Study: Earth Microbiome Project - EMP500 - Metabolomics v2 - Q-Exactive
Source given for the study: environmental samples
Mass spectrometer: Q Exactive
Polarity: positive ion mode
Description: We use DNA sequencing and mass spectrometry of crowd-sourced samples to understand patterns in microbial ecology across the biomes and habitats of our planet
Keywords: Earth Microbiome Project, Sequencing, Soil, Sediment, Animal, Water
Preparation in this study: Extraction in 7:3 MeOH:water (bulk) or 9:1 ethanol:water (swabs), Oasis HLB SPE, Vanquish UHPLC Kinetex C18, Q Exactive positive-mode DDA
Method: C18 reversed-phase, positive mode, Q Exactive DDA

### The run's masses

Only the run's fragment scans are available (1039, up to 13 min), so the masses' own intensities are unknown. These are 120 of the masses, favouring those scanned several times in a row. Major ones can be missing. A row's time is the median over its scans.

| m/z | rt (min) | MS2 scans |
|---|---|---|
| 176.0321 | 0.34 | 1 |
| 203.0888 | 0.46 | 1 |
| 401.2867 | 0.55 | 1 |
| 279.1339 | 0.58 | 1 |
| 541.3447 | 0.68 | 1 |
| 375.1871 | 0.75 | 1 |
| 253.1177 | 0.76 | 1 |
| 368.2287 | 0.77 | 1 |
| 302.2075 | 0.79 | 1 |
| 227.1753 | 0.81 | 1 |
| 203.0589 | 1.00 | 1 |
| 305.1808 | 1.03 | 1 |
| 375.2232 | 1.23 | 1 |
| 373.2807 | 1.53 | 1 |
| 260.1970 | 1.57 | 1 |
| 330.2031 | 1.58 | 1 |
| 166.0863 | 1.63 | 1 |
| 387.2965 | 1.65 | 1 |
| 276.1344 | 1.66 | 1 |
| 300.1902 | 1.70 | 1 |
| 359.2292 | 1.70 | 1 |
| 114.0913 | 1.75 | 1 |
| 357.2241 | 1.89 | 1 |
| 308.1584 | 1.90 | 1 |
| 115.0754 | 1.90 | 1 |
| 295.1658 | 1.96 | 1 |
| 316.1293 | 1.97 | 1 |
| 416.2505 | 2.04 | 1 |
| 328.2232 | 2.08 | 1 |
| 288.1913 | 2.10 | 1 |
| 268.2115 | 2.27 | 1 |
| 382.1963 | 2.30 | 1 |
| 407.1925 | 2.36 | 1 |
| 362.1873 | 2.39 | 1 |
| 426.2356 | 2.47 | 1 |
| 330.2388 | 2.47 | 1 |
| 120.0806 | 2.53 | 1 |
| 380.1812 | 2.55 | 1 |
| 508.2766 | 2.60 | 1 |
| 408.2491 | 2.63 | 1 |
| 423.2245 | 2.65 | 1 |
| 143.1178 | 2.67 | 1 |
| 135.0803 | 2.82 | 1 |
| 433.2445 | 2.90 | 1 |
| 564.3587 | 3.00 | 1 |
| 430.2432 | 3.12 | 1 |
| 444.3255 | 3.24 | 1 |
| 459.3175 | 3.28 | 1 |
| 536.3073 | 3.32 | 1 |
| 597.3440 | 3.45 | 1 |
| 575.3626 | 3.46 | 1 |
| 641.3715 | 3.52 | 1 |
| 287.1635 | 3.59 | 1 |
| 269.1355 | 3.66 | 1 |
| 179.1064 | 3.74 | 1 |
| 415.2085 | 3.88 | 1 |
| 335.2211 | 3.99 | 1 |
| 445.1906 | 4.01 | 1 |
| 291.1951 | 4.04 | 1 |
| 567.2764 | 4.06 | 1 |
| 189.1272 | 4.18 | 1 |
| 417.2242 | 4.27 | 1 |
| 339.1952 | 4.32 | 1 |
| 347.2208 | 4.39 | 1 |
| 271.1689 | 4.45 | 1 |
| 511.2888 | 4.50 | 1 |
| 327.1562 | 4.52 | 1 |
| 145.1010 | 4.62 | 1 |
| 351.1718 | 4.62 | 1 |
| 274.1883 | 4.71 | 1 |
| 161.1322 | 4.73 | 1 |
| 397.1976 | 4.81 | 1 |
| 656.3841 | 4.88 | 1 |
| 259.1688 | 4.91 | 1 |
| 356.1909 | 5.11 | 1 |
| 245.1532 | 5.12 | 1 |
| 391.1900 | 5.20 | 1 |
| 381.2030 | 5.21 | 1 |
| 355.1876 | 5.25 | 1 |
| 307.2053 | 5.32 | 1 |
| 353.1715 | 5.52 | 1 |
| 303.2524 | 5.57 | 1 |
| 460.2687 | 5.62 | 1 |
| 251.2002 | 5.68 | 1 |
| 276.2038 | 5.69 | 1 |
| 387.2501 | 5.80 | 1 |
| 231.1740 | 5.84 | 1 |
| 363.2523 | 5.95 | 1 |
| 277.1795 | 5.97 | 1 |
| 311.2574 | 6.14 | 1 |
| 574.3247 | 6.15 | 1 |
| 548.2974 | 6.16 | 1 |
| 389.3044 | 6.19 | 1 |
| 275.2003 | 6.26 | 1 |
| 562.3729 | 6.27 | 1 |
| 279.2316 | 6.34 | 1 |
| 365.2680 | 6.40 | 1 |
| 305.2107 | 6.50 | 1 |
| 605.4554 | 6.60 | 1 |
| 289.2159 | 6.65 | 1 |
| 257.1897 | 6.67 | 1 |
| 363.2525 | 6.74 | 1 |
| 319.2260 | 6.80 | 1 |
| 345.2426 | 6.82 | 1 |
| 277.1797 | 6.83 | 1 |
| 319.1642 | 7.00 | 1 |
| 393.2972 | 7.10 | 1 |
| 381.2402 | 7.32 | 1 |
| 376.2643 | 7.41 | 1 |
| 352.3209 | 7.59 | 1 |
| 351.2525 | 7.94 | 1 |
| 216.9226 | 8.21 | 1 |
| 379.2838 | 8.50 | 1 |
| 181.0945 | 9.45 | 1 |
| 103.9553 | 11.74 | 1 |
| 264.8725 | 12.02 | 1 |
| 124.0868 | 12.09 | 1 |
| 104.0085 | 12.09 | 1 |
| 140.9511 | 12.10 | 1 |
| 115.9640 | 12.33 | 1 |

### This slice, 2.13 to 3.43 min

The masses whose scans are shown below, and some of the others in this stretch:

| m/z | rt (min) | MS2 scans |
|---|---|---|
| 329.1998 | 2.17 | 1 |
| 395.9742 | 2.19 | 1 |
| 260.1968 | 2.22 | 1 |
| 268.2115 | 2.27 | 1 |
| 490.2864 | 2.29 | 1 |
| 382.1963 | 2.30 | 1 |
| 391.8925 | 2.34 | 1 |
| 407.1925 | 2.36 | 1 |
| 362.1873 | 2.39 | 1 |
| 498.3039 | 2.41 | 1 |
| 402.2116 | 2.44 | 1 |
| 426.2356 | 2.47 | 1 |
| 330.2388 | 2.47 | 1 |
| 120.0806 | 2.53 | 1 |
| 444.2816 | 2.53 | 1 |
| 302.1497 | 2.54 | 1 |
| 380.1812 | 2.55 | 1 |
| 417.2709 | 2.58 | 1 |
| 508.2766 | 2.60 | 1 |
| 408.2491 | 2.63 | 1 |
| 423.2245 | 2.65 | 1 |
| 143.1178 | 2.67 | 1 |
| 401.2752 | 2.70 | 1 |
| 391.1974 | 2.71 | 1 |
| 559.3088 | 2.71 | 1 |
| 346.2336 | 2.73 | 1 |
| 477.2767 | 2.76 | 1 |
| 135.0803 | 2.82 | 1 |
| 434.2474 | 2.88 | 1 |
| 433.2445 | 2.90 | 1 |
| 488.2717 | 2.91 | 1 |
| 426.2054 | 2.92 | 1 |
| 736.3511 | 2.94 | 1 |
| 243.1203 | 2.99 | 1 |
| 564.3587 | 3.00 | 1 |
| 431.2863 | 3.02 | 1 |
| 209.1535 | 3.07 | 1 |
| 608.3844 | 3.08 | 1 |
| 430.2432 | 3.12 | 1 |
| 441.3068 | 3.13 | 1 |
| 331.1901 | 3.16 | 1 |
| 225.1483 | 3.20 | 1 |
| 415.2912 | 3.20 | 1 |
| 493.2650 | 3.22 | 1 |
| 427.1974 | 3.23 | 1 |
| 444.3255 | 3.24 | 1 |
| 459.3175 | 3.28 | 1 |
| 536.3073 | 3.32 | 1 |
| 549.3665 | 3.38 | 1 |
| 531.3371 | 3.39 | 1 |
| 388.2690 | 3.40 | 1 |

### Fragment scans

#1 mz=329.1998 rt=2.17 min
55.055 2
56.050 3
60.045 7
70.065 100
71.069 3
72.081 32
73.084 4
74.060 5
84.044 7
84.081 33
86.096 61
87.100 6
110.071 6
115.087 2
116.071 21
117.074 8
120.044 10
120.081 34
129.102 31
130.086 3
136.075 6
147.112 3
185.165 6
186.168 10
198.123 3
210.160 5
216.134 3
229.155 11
Small ions: 136.075 C8H10NO+, 129.102 C6H13N2O+, 120.081 C8H10N+, 116.071 C5H10NO2+, 110.071 C5H8N3+, 86.096 C5H12N+, 84.081 C5H10N+, 84.044 C4H6NO+, 72.081 C4H10N+, 70.065 C4H8N+, 60.045 C2H6NO+. Possible markers: 120.081 (phenylalanine immonium), 86.096 (leucine or isoleucine immonium), 84.081 (lysine or pipecolate immonium). No confident formula. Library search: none.

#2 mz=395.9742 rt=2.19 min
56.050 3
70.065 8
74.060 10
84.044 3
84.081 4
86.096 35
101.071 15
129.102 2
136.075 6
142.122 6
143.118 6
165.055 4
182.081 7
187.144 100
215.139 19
Small ions: 143.118 C7H15N2O+, 142.122 C8H16NO+, 136.075 C8H10NO+, 101.071 C4H9N2O+, 86.096 C5H12N+, 74.060 C3H8NO+, 70.065 C4H8N+. Possible markers: 86.096 (leucine or isoleucine immonium). No confident formula. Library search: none.

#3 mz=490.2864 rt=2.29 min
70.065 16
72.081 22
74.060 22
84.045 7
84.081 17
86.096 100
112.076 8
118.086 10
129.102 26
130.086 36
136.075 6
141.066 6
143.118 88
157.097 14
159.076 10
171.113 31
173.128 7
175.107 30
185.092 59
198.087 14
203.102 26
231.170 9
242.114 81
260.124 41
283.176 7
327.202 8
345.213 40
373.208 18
Ion C21H40N5O8+, likely [M+H]+ of C21H39N5O8; structure open.
Peaks: 70.065: C4H8N+; 72.081: C4H10N+; 74.060: C3H8NO+; 84.045: C4H6NO+; 84.081: C5H10N+; 86.096: C5H12N+; 112.076: C6H10NO+; 118.086: C5H12NO2+; 129.102: C6H13N2O+; 130.086: C6H12NO2+; 136.075: C8H10NO+; 141.066: C6H9N2O2+; 143.118: C7H15N2O+; 157.097: C7H13N2O2+; 159.076: C6H11N2O3+; 171.113: C8H15N2O2+; 173.128: C8H17N2O2+; 175.107: C7H15N2O3+; 185.092: C8H13N2O3+; 198.087: C8H12N3O3+; 203.102: C8H15N2O4+; 231.170: C11H23N2O3+; 242.114: C10H16N3O4+; 260.124: C10H18N3O5+; 283.176: C13H23N4O3+; 327.202: C15H27N4O4+; 345.213: C15H29N4O5+; 373.208: C16H29N4O6+

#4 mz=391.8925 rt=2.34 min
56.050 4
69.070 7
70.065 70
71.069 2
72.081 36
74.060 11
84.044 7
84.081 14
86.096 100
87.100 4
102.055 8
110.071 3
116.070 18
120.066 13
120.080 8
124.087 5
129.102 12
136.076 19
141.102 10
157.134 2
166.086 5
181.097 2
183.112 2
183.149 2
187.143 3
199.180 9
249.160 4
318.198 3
Small ions: 141.102 C7H13N2O+, 136.076 C8H10NO+, 129.102 C6H13N2O+, 124.087 C6H10N3+, 120.080 C8H10N+, 120.066 C4H10NO3+, 116.070 C5H10NO2+, 102.055 C4H8NO2+, 86.096 C5H12N+, 84.081 C5H10N+, 84.044 C4H6NO+, 74.060 C3H8NO+, 72.081 C4H10N+, 70.065 C4H8N+, 69.070 C5H9+. Possible markers: 136.076 (tyrosine immonium), 86.096 (leucine or isoleucine immonium), 70.065 (proline immonium). No confident formula. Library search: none.

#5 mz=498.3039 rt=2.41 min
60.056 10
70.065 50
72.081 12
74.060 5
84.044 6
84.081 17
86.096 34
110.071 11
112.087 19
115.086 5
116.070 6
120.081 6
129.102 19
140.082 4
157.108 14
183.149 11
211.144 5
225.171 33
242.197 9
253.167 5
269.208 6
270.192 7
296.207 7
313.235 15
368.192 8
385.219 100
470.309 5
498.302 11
Small ions: 157.108 C6H13N4O+, 129.102 C6H13N2O+, 120.081 C8H10N+, 116.070 C5H10NO2+, 112.087 C5H10N3+, 110.071 C5H8N3+, 86.096 C5H12N+, 84.081 C5H10N+, 84.044 C4H6NO+, 72.081 C4H10N+, 70.065 C4H8N+. Possible markers: 86.096 (leucine or isoleucine immonium), 84.081 (lysine or pipecolate immonium), 70.065 (proline immonium). No confident formula. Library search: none.

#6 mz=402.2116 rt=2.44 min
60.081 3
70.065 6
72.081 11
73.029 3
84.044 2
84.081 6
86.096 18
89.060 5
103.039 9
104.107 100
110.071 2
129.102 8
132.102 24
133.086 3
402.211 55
Ion formula probably C20H28N5O4+. This scan alone may not settle the call.
Structure candidates for C20H27N5O4 [M+H]+, most likely first: 0.33 CC(C)C(NC(=O)C(N)Cc1cnc[nH]1)C(=O)NC(Cc1ccccc1)C(=O)O; 0.67 not listed
Peaks: 70.065: C4H8N+; 72.081: C4H10N+; 84.081: C5H10N+; 86.096: C5H12N+; 103.039: C4H7O3+; 104.107: C5H14NO+; 129.102: C6H13N2O+; 132.102: C6H14NO2+; 402.211: precursor

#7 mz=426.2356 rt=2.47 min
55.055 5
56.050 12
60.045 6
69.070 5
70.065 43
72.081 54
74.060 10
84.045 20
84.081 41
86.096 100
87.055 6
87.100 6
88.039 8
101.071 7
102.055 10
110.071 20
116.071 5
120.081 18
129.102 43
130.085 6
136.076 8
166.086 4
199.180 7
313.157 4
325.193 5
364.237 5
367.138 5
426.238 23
Small ions: 136.076 C8H10NO+, 129.102 C6H13N2O+, 120.081 C8H10N+, 110.071 C5H8N3+, 102.055 C4H8NO2+, 101.071 C4H9N2O+, 88.039 C3H6NO2+, 87.055 C3H7N2O+, 86.096 C5H12N+, 84.081 C5H10N+, 84.045 C4H6NO+, 74.060 C3H8NO+, 72.081 C4H10N+, 70.065 C4H8N+, 69.070 C5H9+, 60.045 C2H6NO+, 56.050 C3H6N+, 55.055 C4H7+. Possible markers: 120.081 (phenylalanine immonium), 110.071 (histidine immonium), 86.096 (leucine or isoleucine immonium). No confident formula. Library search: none.

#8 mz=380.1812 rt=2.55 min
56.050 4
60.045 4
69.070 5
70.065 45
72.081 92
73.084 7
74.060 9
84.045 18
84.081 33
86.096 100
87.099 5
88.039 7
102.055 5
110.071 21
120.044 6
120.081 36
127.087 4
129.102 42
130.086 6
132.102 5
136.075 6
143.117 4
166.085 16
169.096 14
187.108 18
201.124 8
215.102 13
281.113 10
Ion C18H26N3O6+, likely [M+H]+ of C18H25N3O6; structure open.
Peaks: 69.070: C5H9+; 70.065: C4H8N+; 72.081: C4H10N+; 74.060: C3H8NO+; 84.045: C4H6NO+; 84.081: C5H10N+; 86.096: C5H12N+; 88.039: C3H6NO2+; 102.055: C4H8NO2+; 110.071: C5H8N3+; 120.044: C7H6NO+; 120.081: C8H10N+; 127.087: C6H11N2O+; 129.102: C6H13N2O+; 130.086: C6H12NO2+; 132.102: C6H14NO2+; 136.075: C8H10NO+; 143.117: C7H15N2O+; 166.085: C9H12NO2+; 169.096: C8H13N2O2+; 187.108: C8H15N2O3+; 201.124: C9H17N2O3+; 215.102: C9H15N2O4+; 281.113: C13H17N2O5+ (C5H9NO lost)

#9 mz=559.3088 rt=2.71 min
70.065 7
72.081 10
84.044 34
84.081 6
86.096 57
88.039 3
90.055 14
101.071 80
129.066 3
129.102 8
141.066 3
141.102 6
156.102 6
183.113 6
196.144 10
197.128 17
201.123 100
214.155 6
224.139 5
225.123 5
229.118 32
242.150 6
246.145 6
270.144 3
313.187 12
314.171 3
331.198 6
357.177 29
Ion C24H43N6O9+, likely [M+H]+ of C24H42N6O9; structure open.
Structure candidates for C24H42N6O9 [M+H]+, most likely first: 0.10 CC(C)CC(NC(=O)C(N)CC(=O)O)C(=O)NC(CCC(N)=O)C(=O)NC(CC(C)C)C(=O)NC(C)C(=O)O (in silico); 0.90 not listed
Peaks: 70.065: C4H8N+; 72.081: C4H10N+; 84.044: C4H6NO+; 84.081: C5H10N+; 86.096: C5H12N+; 90.055: C3H8NO2+; 101.071: C4H9N2O+; 129.102: C6H13N2O+; 141.102: C7H13N2O+; 156.102: C8H14NO2+; 183.113: C9H15N2O2+; 196.144: C10H18N3O+; 197.128: C10H17N2O2+; 201.123: C9H17N2O3+; 214.155: C10H20N3O2+; 224.139: C11H18N3O2+; 225.123: C11H17N2O3+; 229.118: C10H17N2O4+; 242.150: C11H20N3O3+; 246.145: C10H20N3O4+; 313.187: C14H25N4O4+; 331.198: C14H27N4O5+; 357.177: C15H25N4O6+

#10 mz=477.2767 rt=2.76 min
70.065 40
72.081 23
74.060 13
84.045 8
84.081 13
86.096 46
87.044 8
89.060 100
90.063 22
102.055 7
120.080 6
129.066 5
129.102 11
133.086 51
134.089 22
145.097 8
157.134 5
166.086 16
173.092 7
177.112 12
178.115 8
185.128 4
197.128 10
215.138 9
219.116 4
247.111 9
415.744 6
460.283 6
Small ions: 173.092 C7H13N2O3+, 166.086 C9H12NO2+, 157.134 C8H17N2O+, 145.097 C6H13N2O2+, 133.086 C6H13O3+, 129.102 C6H13N2O+, 120.080 C8H10N+, 102.055 C4H8NO2+, 89.060 C4H9O2+, 87.044 C4H7O2+, 86.096 C5H12N+, 84.081 C5H10N+, 84.045 C4H6NO+, 74.060 C3H8NO+, 72.081 C4H10N+, 70.065 C4H8N+. Possible markers: 133.086 (polyethylene glycol unit), 89.060 (polyethylene glycol unit), 86.096 (leucine or isoleucine immonium). No confident formula. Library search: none.

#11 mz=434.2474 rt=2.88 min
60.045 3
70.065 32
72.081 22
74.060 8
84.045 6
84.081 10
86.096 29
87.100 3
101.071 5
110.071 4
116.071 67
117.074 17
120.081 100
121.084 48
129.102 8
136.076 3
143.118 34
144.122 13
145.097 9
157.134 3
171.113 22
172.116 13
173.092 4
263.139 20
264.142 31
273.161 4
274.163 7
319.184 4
Ion C22H33N4O5+, likely [M+H]+ of C22H32N4O5; structure open. The selected precursor is its M+1 isotope peak.

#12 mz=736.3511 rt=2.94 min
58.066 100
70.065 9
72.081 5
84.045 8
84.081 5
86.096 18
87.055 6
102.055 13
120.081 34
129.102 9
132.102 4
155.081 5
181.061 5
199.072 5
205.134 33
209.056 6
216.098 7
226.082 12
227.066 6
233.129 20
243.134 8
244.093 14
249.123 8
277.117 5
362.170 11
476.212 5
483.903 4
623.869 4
Small ions: 129.102 C6H13N2O+, 120.081 C8H10N+, 102.055 C4H8NO2+, 87.055 C3H7N2O+, 86.096 C5H12N+, 84.045 C4H6NO+, 70.065 C4H8N+, 58.066 C3H8N+. Possible markers: 120.081 (phenylalanine immonium), 86.096 (leucine or isoleucine immonium). No confident formula. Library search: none.

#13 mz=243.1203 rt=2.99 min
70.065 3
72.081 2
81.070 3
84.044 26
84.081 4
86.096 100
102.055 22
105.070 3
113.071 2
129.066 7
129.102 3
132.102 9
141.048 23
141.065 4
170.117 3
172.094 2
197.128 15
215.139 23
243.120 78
Small ions: 132.102 C6H14NO2+, 86.096 C5H12N+, 84.044 C4H6NO+. Possible markers: 86.096 (leucine or isoleucine immonium), 84.044 (glutamate or glutamine fragment). No confident formula. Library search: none.

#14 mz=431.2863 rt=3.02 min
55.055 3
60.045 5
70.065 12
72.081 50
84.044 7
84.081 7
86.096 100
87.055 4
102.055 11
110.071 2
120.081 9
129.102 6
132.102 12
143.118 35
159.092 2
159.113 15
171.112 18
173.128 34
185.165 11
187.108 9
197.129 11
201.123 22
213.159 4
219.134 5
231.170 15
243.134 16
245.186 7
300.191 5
Ion formula probably C20H39N4O6+.
Peaks: 60.045: C2H6NO+; 70.065: C4H8N+; 72.081: C4H10N+; 84.044: C4H6NO+; 84.081: C5H10N+; 86.096: C5H12N+; 102.055: C4H8NO2+; 120.081: C8H10N+; 129.102: C6H13N2O+; 132.102: C6H14NO2+; 143.118: C7H15N2O+; 159.113: C7H15N2O2+; 171.112: C8H15N2O2+; 173.128: C8H17N2O2+; 185.165: C10H21N2O+; 187.108: C8H15N2O3+; 197.129: C10H17N2O2+; 201.123: C9H17N2O3+; 219.134: C9H19N2O4+; 231.170: C11H23N2O3+; 243.134: C11H19N2O4+; 245.186: C12H25N2O3+; 300.191: C14H26N3O4+

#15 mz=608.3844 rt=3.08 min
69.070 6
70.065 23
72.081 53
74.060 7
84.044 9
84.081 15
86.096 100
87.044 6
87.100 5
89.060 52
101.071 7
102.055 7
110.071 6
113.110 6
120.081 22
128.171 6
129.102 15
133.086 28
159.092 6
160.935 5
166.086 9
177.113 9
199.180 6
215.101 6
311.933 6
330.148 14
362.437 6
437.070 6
Ion formula probably C26H58NO14+.
Peaks: 69.070: C5H9+; 87.044: C4H7O2+; 89.060: C4H9O2+; 133.086: C6H13O3+; 166.086: C9H12NO2+; 177.113: C8H17O4+

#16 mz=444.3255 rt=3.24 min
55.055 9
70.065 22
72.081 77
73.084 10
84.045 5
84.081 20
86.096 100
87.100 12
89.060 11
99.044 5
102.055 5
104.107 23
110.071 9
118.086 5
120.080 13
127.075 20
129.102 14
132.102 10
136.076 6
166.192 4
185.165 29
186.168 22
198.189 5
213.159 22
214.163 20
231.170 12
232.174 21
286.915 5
Ion C22H43N4O5+, likely [M+H]+ of C22H42N4O5; structure open. The selected precursor is its M+1 isotope peak.

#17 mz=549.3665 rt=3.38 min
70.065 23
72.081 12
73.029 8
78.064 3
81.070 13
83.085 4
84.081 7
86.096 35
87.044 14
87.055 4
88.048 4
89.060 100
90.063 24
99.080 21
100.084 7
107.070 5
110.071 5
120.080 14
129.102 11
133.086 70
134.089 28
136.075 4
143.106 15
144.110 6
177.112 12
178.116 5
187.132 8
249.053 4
Composition C24H54NO12+; not identified further. The selected precursor is its M+1 isotope peak.

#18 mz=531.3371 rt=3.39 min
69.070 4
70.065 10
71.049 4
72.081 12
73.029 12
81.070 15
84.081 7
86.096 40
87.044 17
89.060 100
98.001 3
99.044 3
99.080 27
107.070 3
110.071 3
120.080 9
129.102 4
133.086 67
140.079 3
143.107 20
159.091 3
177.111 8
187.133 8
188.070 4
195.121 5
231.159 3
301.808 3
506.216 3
Small ions: 143.107 C8H15O2+, 133.086 C6H13O3+, 120.080 C8H10N+, 99.080 C6H11O+, 89.060 C4H9O2+, 87.044 C4H7O2+, 86.096 C5H12N+, 84.081 C5H10N+, 81.070 C6H9+, 73.029 C3H5O2+, 72.081 C4H10N+, 70.065 C4H8N+. Possible markers: 133.086 (polyethylene glycol unit), 89.060 (polyethylene glycol unit), 86.096 (leucine or isoleucine immonium). No confident formula. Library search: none.

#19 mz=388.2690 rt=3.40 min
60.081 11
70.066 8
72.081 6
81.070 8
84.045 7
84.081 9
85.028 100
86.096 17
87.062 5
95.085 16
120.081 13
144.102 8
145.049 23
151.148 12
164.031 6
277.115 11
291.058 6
acylcarnitine; CAR 13:1;O2; C20H37NO6; [M+H]+.
Peaks: 60.081: C3H10N+; 70.066: C4H8N+; 72.081: C4H10N+; 81.070: C6H9+; 84.045: C4H6NO+; 84.081: C5H10N+; 85.028: C4H5O2+; 86.096: C5H12N+; 95.085: C7H11+; 120.081: C8H10N+; 144.102: C7H14NO2+; 145.049: C6H9O4+; 151.148: C11H19+

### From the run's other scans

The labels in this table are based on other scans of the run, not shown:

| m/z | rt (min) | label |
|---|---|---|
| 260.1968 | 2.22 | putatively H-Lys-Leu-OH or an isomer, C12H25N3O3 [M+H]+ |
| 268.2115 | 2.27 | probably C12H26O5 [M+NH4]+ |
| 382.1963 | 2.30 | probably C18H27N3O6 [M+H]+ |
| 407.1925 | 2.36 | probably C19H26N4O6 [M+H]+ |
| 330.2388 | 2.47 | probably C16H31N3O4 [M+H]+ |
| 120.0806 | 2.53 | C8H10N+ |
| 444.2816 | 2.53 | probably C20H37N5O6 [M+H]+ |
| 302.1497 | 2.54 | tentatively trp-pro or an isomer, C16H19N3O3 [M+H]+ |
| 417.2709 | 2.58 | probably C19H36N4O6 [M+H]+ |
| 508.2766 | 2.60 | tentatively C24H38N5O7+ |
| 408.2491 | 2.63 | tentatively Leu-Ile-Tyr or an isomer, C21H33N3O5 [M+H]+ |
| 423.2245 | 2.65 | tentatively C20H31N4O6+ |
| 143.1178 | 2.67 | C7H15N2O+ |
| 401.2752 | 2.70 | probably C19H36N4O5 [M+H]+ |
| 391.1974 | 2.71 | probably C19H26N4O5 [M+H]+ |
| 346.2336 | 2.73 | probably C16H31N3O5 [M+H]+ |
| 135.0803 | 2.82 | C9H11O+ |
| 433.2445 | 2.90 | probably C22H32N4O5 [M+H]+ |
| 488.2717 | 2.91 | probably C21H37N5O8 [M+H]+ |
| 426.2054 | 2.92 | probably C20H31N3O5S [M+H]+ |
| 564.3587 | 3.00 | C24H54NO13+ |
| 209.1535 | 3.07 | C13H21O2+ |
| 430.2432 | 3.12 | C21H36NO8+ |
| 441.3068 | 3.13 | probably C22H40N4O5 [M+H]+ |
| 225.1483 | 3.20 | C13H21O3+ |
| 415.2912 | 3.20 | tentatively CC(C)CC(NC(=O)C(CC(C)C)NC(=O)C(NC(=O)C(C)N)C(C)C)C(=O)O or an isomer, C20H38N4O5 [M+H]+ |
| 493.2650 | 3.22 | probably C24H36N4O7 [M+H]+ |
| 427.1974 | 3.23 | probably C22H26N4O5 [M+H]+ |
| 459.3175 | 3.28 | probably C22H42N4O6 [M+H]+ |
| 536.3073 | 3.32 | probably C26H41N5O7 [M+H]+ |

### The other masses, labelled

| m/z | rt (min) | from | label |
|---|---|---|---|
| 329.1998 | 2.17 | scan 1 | unknown |
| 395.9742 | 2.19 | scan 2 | unknown |
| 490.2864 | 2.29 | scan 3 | probably C21H39N5O8 [M+H]+ |
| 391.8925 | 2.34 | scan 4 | unknown |
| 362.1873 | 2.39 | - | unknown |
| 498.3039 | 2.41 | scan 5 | unknown |
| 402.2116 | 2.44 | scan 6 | tentatively C20H28N5O4+ |
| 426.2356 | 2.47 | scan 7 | unknown |
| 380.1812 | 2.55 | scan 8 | probably C18H25N3O6 [M+H]+ |
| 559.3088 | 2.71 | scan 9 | probably C24H42N6O9 [M+H]+ |
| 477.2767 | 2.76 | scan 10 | unknown |
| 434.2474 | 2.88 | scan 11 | perhaps an isotope peak of C22H33N4O5+ |
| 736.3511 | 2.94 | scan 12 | unknown |
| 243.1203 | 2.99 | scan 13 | unknown |
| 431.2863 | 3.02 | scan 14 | tentatively C20H39N4O6+ |
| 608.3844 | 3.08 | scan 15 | tentatively C26H58NO14+ |
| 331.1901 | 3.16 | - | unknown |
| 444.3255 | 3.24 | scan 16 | perhaps an isotope peak of C22H43N4O5+ |
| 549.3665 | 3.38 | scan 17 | perhaps an isotope peak of C24H54NO12+ |
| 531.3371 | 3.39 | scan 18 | unknown |
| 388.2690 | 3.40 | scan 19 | CAR 13:1;O2, C20H37NO6 [M+H]+ |